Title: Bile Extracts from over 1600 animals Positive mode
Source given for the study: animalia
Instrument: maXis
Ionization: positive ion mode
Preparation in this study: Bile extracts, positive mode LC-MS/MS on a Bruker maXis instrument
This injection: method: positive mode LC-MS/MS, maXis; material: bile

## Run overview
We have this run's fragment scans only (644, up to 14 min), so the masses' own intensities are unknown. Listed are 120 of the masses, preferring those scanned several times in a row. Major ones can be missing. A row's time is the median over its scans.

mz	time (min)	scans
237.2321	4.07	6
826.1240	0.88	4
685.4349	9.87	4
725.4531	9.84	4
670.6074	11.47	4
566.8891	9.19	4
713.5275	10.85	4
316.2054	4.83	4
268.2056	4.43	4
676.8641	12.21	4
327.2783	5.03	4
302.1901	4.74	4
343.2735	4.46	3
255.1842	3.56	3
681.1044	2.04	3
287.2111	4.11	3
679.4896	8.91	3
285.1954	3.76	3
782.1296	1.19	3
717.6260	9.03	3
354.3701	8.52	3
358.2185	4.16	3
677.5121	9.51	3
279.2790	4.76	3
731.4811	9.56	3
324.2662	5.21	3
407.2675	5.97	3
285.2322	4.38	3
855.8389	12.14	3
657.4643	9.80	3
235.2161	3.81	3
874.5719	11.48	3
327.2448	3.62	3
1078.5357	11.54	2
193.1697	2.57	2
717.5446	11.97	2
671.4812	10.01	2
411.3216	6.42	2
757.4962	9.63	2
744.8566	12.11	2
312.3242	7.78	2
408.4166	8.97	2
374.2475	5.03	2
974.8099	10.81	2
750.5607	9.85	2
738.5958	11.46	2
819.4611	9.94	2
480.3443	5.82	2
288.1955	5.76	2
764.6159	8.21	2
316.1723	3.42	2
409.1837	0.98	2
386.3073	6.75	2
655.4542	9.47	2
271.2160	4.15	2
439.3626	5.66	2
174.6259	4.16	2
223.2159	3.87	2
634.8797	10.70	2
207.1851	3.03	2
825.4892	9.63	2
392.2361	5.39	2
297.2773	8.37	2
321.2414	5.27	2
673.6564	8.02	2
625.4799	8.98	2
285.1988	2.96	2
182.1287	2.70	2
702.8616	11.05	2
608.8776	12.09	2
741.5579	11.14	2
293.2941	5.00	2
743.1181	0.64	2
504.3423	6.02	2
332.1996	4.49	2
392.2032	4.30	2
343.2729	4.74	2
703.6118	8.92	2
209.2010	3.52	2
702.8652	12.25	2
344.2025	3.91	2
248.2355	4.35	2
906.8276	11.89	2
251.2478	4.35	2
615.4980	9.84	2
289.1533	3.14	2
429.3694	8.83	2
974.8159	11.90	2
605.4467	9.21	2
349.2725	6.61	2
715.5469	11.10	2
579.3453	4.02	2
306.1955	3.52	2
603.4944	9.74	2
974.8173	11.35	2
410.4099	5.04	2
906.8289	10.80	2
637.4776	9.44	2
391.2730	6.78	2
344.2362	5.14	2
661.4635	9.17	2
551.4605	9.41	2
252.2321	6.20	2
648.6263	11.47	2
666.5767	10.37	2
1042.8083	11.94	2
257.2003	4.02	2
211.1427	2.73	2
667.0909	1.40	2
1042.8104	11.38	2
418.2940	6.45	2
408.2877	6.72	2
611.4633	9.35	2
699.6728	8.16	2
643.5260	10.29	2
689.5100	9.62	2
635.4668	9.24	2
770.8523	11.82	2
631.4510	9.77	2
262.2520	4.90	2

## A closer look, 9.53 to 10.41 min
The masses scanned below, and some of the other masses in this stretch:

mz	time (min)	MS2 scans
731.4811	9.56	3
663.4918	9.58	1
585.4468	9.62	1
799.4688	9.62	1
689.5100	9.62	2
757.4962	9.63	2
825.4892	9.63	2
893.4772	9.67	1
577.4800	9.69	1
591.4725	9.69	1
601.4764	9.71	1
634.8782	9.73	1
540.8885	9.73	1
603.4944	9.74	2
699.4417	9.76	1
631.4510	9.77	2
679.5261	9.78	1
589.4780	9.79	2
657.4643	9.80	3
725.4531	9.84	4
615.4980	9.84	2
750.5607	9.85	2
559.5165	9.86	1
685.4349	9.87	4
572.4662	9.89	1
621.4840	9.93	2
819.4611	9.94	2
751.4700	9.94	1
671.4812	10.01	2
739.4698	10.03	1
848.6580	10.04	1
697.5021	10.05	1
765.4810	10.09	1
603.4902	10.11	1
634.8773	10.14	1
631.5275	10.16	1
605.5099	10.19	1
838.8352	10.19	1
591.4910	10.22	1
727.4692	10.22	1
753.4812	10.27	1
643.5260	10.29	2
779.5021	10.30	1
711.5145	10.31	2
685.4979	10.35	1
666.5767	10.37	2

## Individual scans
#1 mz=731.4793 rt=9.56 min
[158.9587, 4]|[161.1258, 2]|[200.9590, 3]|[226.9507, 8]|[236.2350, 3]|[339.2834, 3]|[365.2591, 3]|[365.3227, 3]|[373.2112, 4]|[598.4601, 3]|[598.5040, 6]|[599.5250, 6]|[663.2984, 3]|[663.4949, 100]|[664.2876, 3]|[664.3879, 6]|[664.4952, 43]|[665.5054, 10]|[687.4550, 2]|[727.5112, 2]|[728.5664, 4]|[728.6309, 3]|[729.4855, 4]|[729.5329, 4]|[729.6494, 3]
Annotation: Best ion formula, uncertain: C37H73NaO10P+. This ion alone may not settle the call. Confidence 0.55.
Fragment ions:
599.5250 C36H71O6+

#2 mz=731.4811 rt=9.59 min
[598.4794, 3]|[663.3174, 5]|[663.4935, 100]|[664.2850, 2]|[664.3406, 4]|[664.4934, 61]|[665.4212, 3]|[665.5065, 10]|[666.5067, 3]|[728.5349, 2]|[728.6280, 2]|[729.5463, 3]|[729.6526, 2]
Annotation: Best ion formula, uncertain: C37H73NaO10P+. This ion alone may not settle the call. Confidence 0.56.

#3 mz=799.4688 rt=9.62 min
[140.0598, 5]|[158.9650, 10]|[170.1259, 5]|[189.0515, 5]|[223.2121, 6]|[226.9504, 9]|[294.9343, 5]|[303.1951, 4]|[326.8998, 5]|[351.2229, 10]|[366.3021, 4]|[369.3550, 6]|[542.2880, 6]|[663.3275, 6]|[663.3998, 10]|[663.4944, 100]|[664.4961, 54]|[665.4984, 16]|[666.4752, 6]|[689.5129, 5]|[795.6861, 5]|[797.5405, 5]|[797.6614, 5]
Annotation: Ion formula C44H73KO8P+; adduct and structure open. This ion alone may not settle the call.

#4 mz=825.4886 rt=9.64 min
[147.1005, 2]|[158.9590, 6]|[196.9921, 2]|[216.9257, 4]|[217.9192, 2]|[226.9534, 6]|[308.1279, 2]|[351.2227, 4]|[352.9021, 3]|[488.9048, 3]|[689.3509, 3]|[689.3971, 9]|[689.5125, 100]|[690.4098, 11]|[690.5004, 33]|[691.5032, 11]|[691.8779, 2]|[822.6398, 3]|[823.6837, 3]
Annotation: Best ion formula, uncertain: C46H75KO8P+. This ion alone may not settle the call. Confidence 0.64.
Fragment ions:
158.9590 C3H5KO3P+

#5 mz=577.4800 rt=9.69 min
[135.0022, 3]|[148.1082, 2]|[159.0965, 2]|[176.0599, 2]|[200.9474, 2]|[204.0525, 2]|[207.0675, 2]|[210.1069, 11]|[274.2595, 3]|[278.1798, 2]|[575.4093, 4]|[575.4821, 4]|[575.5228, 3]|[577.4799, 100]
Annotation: Best ion formula, uncertain: C36H65O5+. This ion alone may not settle the call.

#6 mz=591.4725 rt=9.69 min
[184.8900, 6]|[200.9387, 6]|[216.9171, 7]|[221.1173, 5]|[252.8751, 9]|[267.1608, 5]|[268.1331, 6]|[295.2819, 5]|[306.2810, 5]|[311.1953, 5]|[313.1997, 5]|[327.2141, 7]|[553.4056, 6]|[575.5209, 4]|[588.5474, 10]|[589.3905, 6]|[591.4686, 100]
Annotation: Best ion formula, uncertain: C35H66NaO5+. The selected precursor is its M+2 isotope peak.

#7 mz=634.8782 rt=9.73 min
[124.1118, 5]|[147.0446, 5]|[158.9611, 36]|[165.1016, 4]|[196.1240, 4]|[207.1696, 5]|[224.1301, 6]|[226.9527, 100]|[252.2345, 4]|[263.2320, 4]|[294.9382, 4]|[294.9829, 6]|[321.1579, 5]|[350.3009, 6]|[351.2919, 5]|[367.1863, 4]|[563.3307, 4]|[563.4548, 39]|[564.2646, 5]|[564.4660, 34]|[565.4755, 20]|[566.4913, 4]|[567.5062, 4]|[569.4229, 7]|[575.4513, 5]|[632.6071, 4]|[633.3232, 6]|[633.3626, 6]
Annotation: Likely salt cluster ion. A better scan would help confirm this. Confidence 0.78.

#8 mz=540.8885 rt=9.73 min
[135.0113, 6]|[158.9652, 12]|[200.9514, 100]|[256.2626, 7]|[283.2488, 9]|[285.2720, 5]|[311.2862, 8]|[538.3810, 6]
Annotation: Likely inorganic or metal-containing ion. A better scan would help confirm this. Confidence 0.76.

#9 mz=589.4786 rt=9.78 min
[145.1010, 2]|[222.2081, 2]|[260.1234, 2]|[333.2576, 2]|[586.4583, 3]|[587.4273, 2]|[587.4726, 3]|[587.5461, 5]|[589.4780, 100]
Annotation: Ion formula C35H66NaO5+; adduct and structure open. A better scan would help confirm this.

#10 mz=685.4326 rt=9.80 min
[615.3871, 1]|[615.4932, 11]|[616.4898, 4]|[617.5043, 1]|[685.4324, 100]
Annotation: Ion formula C42H63NaO4P+; adduct and structure open. This ion alone may not settle the call.

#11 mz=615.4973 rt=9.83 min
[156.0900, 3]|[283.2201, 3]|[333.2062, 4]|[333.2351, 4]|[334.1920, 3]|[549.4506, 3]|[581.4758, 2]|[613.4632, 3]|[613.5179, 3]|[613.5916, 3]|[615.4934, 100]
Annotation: Best ion formula, uncertain: C39H67O5+. A better scan would help confirm this.

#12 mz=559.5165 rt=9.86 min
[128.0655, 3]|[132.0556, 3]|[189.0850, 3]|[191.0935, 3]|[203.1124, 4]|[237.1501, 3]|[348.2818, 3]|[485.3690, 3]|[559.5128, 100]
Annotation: Ion formula C34H68N2NaO2+; adduct and structure open. This ion alone may not settle the call.

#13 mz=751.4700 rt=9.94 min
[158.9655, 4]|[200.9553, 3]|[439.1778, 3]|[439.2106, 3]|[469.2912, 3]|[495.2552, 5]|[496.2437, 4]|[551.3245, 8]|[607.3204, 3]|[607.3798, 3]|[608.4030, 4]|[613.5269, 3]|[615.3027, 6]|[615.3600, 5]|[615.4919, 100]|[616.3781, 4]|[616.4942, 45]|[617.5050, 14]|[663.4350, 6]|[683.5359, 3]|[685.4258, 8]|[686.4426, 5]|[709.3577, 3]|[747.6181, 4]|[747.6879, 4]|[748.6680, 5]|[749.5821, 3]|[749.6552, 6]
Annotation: Best ion formula, uncertain: C40H73KO8P+. This ion alone may not settle the call. Confidence 0.80.
Fragment ions:
551.3245 C29H53KO5P+
617.5050 C39H70O3P+
685.4258 C35H67KO8P+ (loss of C5H6)

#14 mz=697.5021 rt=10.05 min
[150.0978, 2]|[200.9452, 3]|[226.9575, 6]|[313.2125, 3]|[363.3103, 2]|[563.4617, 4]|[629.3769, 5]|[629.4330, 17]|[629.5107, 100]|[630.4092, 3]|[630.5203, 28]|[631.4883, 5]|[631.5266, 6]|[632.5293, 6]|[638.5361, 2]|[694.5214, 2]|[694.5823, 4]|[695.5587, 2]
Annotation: Likely inorganic or metal-containing ion. Confidence 0.80.

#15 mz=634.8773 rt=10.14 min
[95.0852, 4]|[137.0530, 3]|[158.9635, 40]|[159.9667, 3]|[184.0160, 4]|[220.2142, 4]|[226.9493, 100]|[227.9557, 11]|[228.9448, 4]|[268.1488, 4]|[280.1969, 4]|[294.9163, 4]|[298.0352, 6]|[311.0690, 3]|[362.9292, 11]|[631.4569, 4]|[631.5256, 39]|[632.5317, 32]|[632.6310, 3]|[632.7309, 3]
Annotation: Likely salt cluster ion. A better scan would help confirm this. Confidence 0.78.

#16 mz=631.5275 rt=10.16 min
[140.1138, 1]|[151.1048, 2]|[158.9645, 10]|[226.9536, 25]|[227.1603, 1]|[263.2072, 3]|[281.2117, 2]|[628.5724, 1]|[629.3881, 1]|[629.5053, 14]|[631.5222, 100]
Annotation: Likely inorganic or metal-containing ion. A better scan would help confirm this. Confidence 0.78.

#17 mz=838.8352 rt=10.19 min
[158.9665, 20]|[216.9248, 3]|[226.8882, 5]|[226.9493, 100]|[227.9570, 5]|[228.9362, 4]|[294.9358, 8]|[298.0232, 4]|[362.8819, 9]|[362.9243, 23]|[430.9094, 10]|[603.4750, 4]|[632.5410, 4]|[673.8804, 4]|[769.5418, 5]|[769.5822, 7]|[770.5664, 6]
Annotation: Likely salt cluster ion. Confidence 0.89.

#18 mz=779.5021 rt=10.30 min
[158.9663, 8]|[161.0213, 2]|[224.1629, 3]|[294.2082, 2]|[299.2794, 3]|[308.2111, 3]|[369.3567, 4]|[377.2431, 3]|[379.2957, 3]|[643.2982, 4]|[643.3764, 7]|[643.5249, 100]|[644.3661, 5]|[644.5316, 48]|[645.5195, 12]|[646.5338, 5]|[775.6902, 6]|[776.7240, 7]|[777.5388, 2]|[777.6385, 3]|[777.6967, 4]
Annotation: Best ion formula, uncertain: C42H77KO8P+. This ion alone may not settle the call. Confidence 0.78.
Fragment ions:
643.3764 C32H61KO8P+

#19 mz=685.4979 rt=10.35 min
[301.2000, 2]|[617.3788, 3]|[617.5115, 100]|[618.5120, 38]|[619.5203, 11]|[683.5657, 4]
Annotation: Likely siloxane background ion. A better scan would help confirm this. Confidence 0.93.

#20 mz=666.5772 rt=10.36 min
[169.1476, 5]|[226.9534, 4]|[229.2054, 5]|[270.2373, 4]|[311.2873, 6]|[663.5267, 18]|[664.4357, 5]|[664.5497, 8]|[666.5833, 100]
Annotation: Likely inorganic or metal-containing ion. A better scan would help confirm this. Confidence 0.78.

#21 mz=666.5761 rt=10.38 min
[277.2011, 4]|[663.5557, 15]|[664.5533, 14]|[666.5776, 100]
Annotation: Likely inorganic or metal-containing ion. A better scan would help confirm this. Confidence 0.78.

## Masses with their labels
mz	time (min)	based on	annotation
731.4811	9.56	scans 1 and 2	tentatively C37H73NaO10P+
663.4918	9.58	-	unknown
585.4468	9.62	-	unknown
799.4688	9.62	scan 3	probably C44H73KO8P+
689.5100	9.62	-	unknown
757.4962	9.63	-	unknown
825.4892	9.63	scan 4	tentatively C46H75KO8P+
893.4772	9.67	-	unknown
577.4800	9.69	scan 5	tentatively C36H65O5+
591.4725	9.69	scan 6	perhaps an isotope peak of C35H66NaO5+
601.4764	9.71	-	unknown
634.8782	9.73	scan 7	probably a salt cluster ion
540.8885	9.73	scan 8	probably an inorganic or metal-containing ion
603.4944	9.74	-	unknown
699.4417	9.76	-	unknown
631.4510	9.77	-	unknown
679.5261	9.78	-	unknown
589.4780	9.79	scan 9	probably C35H66NaO5+
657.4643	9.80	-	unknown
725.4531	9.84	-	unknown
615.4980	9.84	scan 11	tentatively C39H67O5+
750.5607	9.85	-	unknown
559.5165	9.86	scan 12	probably C34H68N2NaO2+
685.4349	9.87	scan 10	probably C42H63NaO4P+
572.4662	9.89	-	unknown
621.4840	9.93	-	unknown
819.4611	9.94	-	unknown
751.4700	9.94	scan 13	tentatively C40H73KO8P+
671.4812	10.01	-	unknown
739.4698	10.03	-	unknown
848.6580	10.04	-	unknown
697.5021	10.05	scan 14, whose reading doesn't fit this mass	unknown
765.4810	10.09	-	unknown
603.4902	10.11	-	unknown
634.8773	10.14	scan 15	probably a salt cluster ion
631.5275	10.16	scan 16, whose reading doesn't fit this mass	unknown
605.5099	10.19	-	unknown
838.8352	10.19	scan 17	probably a salt cluster ion
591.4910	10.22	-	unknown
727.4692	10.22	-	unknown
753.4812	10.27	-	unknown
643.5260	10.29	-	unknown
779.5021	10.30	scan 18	tentatively C42H77KO8P+
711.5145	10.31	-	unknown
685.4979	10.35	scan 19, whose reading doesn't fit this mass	unknown
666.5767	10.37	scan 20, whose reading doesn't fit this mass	unknown